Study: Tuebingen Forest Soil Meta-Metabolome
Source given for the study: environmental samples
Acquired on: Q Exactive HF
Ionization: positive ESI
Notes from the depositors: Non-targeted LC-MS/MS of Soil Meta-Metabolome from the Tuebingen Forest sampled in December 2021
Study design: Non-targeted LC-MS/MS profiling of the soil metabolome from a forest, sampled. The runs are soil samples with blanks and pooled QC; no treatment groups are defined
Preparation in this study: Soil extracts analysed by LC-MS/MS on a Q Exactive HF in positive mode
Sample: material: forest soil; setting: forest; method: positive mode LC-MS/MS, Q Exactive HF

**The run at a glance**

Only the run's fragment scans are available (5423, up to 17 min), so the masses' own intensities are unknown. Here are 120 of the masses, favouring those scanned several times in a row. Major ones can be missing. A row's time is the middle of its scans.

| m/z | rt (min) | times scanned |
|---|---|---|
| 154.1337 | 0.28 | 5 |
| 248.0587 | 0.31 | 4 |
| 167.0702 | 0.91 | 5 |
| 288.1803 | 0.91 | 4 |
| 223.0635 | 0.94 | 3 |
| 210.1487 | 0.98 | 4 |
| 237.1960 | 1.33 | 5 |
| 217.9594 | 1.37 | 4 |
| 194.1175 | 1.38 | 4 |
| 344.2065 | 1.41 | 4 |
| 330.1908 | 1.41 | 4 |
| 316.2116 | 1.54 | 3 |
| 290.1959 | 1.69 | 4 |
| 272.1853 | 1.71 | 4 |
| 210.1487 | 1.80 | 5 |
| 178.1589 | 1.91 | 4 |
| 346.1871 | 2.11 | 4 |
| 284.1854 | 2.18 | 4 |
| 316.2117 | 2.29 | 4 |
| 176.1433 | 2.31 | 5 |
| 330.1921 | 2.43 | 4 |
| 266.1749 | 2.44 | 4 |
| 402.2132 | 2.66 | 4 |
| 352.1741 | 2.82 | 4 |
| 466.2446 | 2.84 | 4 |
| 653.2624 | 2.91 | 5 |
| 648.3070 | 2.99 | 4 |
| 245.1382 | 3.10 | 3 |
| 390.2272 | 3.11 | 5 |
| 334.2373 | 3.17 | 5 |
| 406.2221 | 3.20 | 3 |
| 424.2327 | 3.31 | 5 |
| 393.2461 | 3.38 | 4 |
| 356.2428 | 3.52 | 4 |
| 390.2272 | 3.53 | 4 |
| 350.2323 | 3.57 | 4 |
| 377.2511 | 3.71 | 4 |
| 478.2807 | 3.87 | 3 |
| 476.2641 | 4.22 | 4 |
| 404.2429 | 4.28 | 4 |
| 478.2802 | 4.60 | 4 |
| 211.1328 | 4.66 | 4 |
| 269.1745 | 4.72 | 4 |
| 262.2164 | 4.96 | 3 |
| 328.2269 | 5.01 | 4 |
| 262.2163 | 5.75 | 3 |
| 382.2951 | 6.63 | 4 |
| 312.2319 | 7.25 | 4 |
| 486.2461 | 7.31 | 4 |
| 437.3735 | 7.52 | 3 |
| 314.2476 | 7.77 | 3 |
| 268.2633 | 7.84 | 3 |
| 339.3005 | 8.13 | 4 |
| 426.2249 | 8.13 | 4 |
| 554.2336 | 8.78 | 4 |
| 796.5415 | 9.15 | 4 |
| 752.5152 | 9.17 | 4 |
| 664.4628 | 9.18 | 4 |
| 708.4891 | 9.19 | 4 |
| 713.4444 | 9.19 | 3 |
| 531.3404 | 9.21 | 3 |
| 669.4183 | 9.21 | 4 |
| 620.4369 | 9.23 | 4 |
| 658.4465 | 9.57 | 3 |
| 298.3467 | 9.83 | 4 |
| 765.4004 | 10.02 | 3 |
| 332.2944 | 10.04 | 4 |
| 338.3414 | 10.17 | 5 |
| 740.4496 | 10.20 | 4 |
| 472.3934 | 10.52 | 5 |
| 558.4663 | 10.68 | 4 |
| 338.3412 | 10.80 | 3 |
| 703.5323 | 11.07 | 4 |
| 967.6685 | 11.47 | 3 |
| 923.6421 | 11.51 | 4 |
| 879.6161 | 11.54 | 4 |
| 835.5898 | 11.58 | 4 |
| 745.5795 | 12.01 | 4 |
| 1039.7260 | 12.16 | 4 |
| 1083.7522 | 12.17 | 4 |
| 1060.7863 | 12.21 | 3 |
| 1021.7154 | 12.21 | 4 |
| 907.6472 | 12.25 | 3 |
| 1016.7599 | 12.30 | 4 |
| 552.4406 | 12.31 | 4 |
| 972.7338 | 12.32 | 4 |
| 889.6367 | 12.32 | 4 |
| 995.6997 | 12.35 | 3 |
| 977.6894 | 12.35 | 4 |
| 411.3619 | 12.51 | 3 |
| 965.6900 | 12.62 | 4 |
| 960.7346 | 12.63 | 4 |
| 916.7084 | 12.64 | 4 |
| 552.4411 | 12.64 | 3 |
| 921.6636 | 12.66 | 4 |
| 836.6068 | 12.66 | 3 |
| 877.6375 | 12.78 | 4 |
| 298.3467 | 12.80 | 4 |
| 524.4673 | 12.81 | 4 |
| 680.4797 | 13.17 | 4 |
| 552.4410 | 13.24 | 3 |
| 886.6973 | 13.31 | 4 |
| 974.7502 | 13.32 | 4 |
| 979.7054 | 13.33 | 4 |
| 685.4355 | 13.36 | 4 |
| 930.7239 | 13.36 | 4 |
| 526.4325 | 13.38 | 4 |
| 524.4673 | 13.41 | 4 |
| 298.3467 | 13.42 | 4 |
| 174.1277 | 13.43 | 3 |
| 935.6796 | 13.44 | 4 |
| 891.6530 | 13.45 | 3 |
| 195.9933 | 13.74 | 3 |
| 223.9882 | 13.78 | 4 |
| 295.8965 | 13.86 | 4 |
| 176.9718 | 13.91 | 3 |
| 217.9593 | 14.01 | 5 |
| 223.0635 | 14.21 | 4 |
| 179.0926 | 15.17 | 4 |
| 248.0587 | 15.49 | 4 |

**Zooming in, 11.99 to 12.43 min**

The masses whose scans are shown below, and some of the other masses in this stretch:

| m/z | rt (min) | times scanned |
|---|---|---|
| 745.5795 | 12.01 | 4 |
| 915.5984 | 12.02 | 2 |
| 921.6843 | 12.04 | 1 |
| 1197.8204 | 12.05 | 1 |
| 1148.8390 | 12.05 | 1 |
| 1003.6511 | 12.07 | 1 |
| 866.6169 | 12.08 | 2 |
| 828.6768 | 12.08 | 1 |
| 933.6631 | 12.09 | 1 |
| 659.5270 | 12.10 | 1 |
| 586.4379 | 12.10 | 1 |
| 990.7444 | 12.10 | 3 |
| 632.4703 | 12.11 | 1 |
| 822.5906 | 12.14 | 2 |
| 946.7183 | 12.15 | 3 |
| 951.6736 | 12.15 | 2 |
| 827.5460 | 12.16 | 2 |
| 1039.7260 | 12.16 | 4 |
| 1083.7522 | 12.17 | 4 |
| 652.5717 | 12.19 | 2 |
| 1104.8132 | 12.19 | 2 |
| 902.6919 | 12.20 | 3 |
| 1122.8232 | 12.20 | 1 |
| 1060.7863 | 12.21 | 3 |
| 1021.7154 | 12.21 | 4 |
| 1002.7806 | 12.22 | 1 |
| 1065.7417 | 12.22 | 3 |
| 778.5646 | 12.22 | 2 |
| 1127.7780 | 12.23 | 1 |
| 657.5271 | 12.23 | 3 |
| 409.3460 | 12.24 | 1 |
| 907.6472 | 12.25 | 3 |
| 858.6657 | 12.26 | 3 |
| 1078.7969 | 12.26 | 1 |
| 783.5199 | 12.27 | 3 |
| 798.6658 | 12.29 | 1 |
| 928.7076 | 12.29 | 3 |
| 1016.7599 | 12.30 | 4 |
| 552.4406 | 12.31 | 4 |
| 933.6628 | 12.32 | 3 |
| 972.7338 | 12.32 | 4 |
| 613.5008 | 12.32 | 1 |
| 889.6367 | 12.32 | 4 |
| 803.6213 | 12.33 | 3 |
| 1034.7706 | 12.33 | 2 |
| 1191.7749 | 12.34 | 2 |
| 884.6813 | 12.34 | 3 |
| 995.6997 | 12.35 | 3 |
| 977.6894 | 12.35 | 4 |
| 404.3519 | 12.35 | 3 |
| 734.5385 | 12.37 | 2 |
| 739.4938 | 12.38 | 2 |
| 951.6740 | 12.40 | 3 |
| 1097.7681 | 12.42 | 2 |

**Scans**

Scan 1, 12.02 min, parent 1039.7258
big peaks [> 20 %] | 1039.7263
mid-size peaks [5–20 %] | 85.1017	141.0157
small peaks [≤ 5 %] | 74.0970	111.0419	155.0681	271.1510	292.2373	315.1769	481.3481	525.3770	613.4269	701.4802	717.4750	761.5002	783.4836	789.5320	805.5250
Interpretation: Small ions: 85.1017 C6H13+.

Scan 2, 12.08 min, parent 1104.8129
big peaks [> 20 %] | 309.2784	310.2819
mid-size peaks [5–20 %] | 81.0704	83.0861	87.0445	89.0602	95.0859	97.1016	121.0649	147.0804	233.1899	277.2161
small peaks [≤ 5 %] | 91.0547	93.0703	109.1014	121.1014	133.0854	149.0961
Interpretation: Small ions: 121.0649 C8H9O+, 97.1016 C7H13+, 95.0859 C7H11+, 89.0602 C4H9O2+, 87.0445 C4H7O2+, 83.0861 C6H11+, 81.0704 C6H9+.

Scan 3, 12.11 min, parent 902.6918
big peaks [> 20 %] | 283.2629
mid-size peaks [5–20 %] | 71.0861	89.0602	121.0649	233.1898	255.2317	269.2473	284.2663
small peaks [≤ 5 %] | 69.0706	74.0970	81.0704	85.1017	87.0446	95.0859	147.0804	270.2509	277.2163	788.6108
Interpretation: Tentatively CCCCCCCCCCCCCCCC(=O)OCCOCCOCCOCCOCCOCCOCCOCCOCCOCCOc1ccc(CCCCCCCC)cc1 or a related isomer (C50H92O12, [M+NH4]+).
Assigned peaks: m/z 283.2629 C18H35O2+; m/z 277.2163 C18H29O2+; m/z 269.2473 C17H33O2+; m/z 255.2317 C16H31O2+; m/z 233.1898 C16H25O+; m/z 121.0649 C8H9O+; m/z 87.0446 C4H7O2+; m/z 71.0861 C5H11+

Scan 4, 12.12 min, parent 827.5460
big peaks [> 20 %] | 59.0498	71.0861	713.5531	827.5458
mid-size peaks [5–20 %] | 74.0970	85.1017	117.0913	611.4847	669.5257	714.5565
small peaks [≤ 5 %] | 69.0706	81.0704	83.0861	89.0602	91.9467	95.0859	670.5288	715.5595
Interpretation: Small ions: 117.0913 C6H13O2+, 95.0859 C7H11+, 89.0602 C4H9O2+, 85.1017 C6H13+, 83.0861 C6H11+, 81.0704 C6H9+.

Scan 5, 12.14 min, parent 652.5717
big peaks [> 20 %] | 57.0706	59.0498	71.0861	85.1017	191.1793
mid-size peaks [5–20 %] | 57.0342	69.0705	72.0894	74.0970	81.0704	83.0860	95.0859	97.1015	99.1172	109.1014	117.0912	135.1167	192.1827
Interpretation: Likely formula C36H74O8 ([M+NH4]+, ion C36H78NO8+). Likely class: Organooxygen compounds.
Assigned peaks: m/z 191.1793 C14H23+; m/z 117.0912 C6H13O2+; m/z 109.1014 C8H13+; m/z 99.1172 C7H15+; m/z 97.1015 C7H13+; m/z 95.0859 C7H11+; m/z 85.1017 C6H13+; m/z 83.0860 C6H11+; m/z 81.0704 C6H9+; m/z 71.0861 C5H11+; m/z 69.0705 C5H9+; m/z 59.0498 C3H7O+; m/z 57.0706 C4H9+; m/z 57.0342 C3H5O+

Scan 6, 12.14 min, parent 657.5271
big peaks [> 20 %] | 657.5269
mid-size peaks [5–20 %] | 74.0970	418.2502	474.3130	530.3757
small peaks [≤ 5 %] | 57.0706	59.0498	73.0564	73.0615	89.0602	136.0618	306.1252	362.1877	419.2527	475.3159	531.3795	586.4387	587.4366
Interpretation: Comes out with scan 5, and together they fit one molecule, C36H74O8, as [M+NH4]+ there and [M+Na]+ here. The ion is then C36H74NaO8+.

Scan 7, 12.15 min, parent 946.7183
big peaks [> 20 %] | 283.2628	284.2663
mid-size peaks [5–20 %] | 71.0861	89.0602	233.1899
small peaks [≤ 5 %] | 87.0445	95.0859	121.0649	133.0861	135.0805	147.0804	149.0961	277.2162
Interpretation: Likely formula C52H96O13 ([M+NH4]+, ion C52H100NO13+). Likely class: Benzene and substituted derivatives.
Assigned peaks: m/z 283.2628 C18H35O2+; m/z 277.2162 C18H29O2+; m/z 233.1899 C16H25O+; m/z 121.0649 C8H9O+; m/z 71.0861 C5H11+
Ranked candidates for C52H96O13 [M+NH4]+: CCCCCCCCCCCCCCCC(=O)OCCOCCOCCOCCOCCOCCOCCOCCOCCOCCOCCOc1ccc(CCCCCCCC)cc1 0.47; none of these 0.53

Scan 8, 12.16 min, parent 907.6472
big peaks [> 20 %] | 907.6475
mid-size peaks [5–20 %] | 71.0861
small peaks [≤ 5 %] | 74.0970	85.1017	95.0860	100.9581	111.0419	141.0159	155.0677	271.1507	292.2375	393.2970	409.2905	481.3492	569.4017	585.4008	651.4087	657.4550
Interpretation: Comes out with scan 3, and the two masses fit one molecule, C50H92O12, as [M+NH4]+ there and [M+Na]+ here. Tentatively CCCCCCCCCCCCCCCC(=O)OCCOCCOCCOCCOCCOCCOCCOCCOCCOCCOc1ccc(CCCCCCCC)cc1 or a related isomer (C50H92O12, [M+Na]+). Another ion of the same compound would help confirm this.
Assigned peaks: m/z 907.6475 C50H92NaO12+ (precursor); m/z 657.4550 C34H66NaO10+; m/z 651.4087 C34H60NaO10+; m/z 585.4008 C32H57O9+; m/z 569.4017 C30H58NaO8+; m/z 481.3492 C26H50NaO6+; m/z 409.2905 C31H37+; m/z 393.2970 C22H42NaO4+; m/z 155.0677 C6H12NaO3+; m/z 141.0159 C4H6NaO4+; m/z 111.0419 C4H8NaO2+; m/z 95.0860 C7H11+; m/z 85.1017 C6H13+; m/z 71.0861 C5H11+

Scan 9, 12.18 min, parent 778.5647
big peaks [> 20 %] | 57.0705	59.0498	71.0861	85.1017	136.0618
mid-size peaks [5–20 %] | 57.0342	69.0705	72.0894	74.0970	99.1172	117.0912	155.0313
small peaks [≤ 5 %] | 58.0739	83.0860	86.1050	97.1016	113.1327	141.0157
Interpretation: Small ions: 117.0912 C6H13O2+, 99.1172 C7H15+, 85.1017 C6H13+, 74.0970 C4H12N+.

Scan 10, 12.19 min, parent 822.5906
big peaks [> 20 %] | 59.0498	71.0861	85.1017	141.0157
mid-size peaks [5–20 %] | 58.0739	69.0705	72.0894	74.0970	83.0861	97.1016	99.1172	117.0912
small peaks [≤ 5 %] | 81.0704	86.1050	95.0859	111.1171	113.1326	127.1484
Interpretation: Small ions: 117.0912 C6H13O2+, 99.1172 C7H15+, 97.1016 C7H13+, 85.1017 C6H13+, 83.0861 C6H11+.

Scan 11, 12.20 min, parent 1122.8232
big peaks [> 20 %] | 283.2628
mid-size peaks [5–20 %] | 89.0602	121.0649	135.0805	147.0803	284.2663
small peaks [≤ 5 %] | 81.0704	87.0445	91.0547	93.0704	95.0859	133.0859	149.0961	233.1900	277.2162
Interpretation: Small ions: 147.0803 C10H11O+, 135.0805 C9H11O+, 121.0649 C8H9O+, 89.0602 C4H9O2+.

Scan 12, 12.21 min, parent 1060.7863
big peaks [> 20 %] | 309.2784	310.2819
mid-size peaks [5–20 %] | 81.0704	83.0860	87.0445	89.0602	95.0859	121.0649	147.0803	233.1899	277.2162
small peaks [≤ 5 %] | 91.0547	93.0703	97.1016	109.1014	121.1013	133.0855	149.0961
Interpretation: Small ions: 147.0803 C10H11O+, 121.0649 C8H9O+, 95.0859 C7H11+, 89.0602 C4H9O2+, 87.0445 C4H7O2+, 83.0860 C6H11+, 81.0704 C6H9+.

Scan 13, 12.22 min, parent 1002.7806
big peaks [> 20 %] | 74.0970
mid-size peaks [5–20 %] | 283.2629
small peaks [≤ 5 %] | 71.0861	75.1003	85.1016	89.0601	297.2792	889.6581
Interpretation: A weak lead: Hex2Cer 44:1;O2, C56H107NO13, [M+H]+.
Assigned peaks: m/z 283.2629 C18H35O2+; m/z 74.0970 C4H12N+; m/z 71.0861 C5H11+

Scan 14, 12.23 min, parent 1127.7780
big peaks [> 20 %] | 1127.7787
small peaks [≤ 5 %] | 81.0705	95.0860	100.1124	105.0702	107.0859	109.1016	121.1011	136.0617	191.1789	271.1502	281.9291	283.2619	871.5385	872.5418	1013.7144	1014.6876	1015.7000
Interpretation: Small ions: 109.1016 C8H13+, 107.0859 C8H11+, 105.0702 C8H9+, 100.1124 C6H14N+, 95.0860 C7H11+.

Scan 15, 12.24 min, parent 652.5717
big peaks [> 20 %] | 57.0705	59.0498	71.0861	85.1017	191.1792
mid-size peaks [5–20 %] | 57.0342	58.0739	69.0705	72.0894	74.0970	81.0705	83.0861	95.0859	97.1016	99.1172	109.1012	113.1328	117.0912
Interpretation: Likely formula C36H74O8 ([M+NH4]+, ion C36H78NO8+). Likely class: Organooxygen compounds.
Assigned peaks: m/z 191.1792 C14H23+; m/z 117.0912 C6H13O2+; m/z 113.1328 C8H17+; m/z 109.1012 C8H13+; m/z 99.1172 C7H15+; m/z 97.1016 C7H13+; m/z 95.0859 C7H11+; m/z 85.1017 C6H13+; m/z 83.0861 C6H11+; m/z 81.0705 C6H9+; m/z 71.0861 C5H11+; m/z 69.0705 C5H9+; m/z 59.0498 C3H7O+; m/z 57.0705 C4H9+; m/z 57.0342 C3H5O+

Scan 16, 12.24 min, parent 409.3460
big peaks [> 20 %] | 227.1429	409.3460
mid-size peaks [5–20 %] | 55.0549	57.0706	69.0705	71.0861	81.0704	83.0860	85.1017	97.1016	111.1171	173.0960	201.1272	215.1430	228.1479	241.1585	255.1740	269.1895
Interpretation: Ion formula C29H45O+; adduct and structure open.
Assigned peaks: m/z 409.3460 C29H45O+ (precursor); m/z 269.1895 C19H25O+; m/z 255.1740 C18H23O+; m/z 241.1585 C17H21O+; m/z 227.1429 C16H19O+; m/z 215.1430 C15H19O+; m/z 201.1272 C14H17O+; m/z 173.0960 C12H13O+; m/z 111.1171 C8H15+; m/z 97.1016 C7H13+; m/z 85.1017 C6H13+; m/z 83.0860 C6H11+; m/z 81.0704 C6H9+; m/z 71.0861 C5H11+; m/z 69.0705 C5H9+; m/z 57.0706 C4H9+; m/z 55.0549 C4H7+

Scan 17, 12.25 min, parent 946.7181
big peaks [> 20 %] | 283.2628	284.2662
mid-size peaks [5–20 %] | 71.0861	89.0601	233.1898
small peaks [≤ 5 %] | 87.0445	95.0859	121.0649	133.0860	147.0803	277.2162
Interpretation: Likely formula C52H96O13 ([M+NH4]+, ion C52H100NO13+). Likely class: Benzene and substituted derivatives.
Assigned peaks: m/z 283.2628 C18H35O2+; m/z 277.2162 C18H29O2+; m/z 233.1898 C16H25O+; m/z 121.0649 C8H9O+; m/z 71.0861 C5H11+
Ranked candidates for C52H96O13 [M+NH4]+: CCCCCCCCCCCCCCCC(=O)OCCOCCOCCOCCOCCOCCOCCOCCOCCOCCOCCOc1ccc(CCCCCCCC)cc1 0.47; none of these 0.53

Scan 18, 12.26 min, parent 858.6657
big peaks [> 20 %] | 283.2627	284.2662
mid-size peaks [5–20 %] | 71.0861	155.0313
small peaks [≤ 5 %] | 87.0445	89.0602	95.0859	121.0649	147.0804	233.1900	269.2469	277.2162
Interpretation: [M+NH4]+ of C48H88O11; probably CCCCCCCCCCCCCCCC(=O)OCCOCCOCCOCCOCCOCCOCCOCCOCCOc1ccc(CCCCCCCC)cc1 or a near isomer.
Assigned peaks: m/z 283.2627 C18H35O2+; m/z 277.2162 C18H29O2+; m/z 233.1900 C16H25O+; m/z 121.0649 C8H9O+; m/z 71.0861 C5H11+

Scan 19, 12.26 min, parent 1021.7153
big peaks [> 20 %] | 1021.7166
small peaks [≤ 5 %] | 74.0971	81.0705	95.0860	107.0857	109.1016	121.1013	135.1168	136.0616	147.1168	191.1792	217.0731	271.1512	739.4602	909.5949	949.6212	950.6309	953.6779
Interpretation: Small ions: 109.1016 C8H13+, 107.0857 C8H11+, 95.0860 C7H11+.

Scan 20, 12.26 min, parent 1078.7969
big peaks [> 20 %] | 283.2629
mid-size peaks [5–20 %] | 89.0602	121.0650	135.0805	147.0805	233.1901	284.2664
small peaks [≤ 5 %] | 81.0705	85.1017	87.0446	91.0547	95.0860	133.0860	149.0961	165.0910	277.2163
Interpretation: Small ions: 135.0805 C9H11O+, 121.0650 C8H9O+, 89.0602 C4H9O2+.

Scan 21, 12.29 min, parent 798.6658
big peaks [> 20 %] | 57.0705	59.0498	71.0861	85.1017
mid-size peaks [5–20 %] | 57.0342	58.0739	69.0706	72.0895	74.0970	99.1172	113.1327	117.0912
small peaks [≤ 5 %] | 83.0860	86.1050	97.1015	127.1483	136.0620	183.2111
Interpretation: Small ions: 117.0912 C6H13O2+, 113.1327 C8H17+, 99.1172 C7H15+, 85.1017 C6H13+.

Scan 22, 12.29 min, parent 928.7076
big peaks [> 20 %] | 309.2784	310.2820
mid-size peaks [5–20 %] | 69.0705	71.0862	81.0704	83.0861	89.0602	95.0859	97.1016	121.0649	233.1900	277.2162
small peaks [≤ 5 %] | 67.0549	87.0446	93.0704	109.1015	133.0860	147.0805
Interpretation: Tentative composition C52H98NO12+. Another ion of the same compound would help confirm this.
Assigned peaks: m/z 309.2784 C20H37O2+; m/z 277.2162 C18H29O2+; m/z 233.1900 C16H25O+; m/z 147.0805 C10H11O+; m/z 121.0649 C8H9O+; m/z 97.1016 C7H13+; m/z 95.0859 C7H11+; m/z 87.0446 C4H7O2+; m/z 83.0861 C6H11+; m/z 81.0704 C6H9+; m/z 71.0862 C5H11+; m/z 69.0705 C5H9+; m/z 67.0549 C5H7+

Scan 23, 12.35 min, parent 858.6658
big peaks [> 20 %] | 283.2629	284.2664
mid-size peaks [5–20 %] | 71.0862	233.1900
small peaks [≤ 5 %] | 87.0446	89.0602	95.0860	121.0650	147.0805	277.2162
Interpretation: [M+NH4]+ of C48H88O11; probably CCCCCCCCCCCCCCCC(=O)OCCOCCOCCOCCOCCOCCOCCOCCOCCOc1ccc(CCCCCCCC)cc1 or a near isomer.
Assigned peaks: m/z 283.2629 C18H35O2+; m/z 277.2162 C18H29O2+; m/z 233.1900 C16H25O+; m/z 121.0650 C8H9O+; m/z 71.0862 C5H11+

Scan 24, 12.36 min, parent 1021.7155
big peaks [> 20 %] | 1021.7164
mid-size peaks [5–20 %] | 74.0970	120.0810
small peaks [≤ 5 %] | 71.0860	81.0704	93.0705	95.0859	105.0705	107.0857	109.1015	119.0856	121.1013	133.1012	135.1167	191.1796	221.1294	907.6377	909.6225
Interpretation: Small ions: 120.0810 C8H10N+, 119.0856 C9H11+, 109.1015 C8H13+, 107.0857 C8H11+, 105.0705 C8H9+, 95.0859 C7H11+, 81.0704 C6H9+, 71.0860 C5H11+.

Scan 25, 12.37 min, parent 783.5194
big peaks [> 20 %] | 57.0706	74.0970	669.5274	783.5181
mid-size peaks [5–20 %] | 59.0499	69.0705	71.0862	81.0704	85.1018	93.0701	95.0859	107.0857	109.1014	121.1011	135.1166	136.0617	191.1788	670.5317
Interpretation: Small ions: 109.1014 C8H13+, 107.0857 C8H11+, 95.0859 C7H11+, 93.0701 C7H9+, 85.1018 C6H13+, 81.0704 C6H9+.

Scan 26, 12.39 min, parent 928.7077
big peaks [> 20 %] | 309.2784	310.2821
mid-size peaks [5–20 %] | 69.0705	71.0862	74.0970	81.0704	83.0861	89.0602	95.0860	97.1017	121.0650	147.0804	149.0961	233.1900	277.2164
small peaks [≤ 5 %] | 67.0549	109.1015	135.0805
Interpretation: Tentative composition C52H98NO12+. Another ion of the same compound would help confirm this.
Assigned peaks: m/z 309.2784 C20H37O2+; m/z 277.2164 C18H29O2+; m/z 233.1900 C16H25O+; m/z 149.0961 C10H13O+; m/z 147.0804 C10H11O+; m/z 135.0805 C9H11O+; m/z 121.0650 C8H9O+; m/z 109.1015 C8H13+; m/z 97.1017 C7H13+; m/z 95.0860 C7H11+; m/z 83.0861 C6H11+; m/z 81.0704 C6H9+; m/z 74.0970 C4H12N+; m/z 71.0862 C5H11+; m/z 69.0705 C5H9+; m/z 67.0549 C5H7+

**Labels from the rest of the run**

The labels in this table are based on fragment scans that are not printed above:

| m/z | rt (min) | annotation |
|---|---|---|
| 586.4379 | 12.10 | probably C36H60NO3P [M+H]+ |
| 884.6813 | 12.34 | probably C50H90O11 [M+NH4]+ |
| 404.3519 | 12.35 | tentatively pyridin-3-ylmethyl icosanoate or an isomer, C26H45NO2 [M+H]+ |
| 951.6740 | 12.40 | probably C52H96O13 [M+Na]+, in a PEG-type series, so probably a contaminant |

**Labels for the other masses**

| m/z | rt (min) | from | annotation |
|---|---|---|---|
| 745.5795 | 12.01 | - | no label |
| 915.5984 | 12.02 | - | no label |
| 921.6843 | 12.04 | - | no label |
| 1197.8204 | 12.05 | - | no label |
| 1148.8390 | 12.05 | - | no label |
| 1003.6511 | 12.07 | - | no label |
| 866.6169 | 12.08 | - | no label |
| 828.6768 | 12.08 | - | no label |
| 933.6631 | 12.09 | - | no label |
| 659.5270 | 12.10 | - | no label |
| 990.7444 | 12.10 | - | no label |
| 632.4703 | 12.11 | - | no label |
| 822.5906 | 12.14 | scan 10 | no label |
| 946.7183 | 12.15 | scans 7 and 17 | probably C52H96O13 [M+NH4]+ |
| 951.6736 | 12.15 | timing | probably [M+Na]+ of the molecule that gives 946.7183 (C52H96O13) |
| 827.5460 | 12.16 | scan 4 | no label |
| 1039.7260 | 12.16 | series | probably an ethoxylated polymer, one of a series 44.026 Da apart in neutral mass |
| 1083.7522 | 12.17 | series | probably an ethoxylated polymer, one of a series 44.026 Da apart in neutral mass |
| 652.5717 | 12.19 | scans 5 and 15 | probably C36H74O8 [M+NH4]+ |
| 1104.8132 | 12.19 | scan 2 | no label |
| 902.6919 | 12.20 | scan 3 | tentatively CCCCCCCCCCCCCCCC(=O)OCCOCCOCCOCCOCCOCCOCCOCCOCCOCCOc1ccc(CCCCCCCC)cc1 or an isomer, C50H92O12 [M+NH4]+, usually a lab contaminant |
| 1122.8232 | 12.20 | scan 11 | no label |
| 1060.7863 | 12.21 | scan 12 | no label |
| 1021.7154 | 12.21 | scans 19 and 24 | no label |
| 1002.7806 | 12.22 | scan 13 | tentatively Hex2Cer 44:1;O2, C56H107NO13 [M+H]+ |
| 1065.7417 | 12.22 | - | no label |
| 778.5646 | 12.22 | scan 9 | no label |
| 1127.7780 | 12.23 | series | probably an ethoxylated polymer, one of a series 44.026 Da apart in neutral mass |
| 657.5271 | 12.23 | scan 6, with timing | probably [M+Na]+ of the molecule that gives 652.5717 (C36H74O8) |
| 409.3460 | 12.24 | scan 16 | C29H45O+ |
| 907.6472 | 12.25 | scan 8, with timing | probably [M+Na]+ of the molecule that gives 902.6919 (C50H92O12), usually a lab contaminant |
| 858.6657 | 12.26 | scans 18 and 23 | likely CCCCCCCCCCCCCCCC(=O)OCCOCCOCCOCCOCCOCCOCCOCCOCCOc1ccc(CCCCCCCC)cc1 or an isomer, C48H88O11 [M+NH4]+, usually a lab contaminant |
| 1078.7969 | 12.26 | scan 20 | no label |
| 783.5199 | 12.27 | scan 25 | no label |
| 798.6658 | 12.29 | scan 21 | no label |
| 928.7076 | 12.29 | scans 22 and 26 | tentatively C52H98NO12+ |
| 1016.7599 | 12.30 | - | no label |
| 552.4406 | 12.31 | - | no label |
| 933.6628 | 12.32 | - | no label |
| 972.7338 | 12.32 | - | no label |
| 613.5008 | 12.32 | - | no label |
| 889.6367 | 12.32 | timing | probably [M+Na]+ of the molecule that gives 884.6813 (C50H90O11) |
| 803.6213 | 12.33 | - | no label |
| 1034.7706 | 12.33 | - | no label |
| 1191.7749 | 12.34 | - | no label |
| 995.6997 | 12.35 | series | probably an ethoxylated polymer, one of a series 44.026 Da apart in neutral mass |
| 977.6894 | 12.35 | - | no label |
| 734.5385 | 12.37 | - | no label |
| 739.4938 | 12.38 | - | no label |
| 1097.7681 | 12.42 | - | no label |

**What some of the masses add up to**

- At 12.15 min, 2 masses probably come from one molecule, C52H96O13: 946.7183 [M+NH4]+ and 951.6736 [M+Na]+.
- At 12.19 min, 2 masses probably come from one molecule, C36H74O8: 652.5717 [M+NH4]+ and 657.5271 [M+Na]+.
- At 12.20 min, 2 masses probably come from one molecule, tentatively CCCCCCCCCCCCCCCC(=O)OCCOCCOCCOCCOCCOCCOCCOCCOCCOCCOc1ccc(CCCCCCCC)cc1 or an isomer (C50H92O12), usually a lab contaminant: 902.6919 [M+NH4]+ and 907.6472 [M+Na]+.
- At 12.34 min, 2 masses probably come from one molecule, C50H90O11: 884.6813 [M+NH4]+ and 889.6367 [M+Na]+.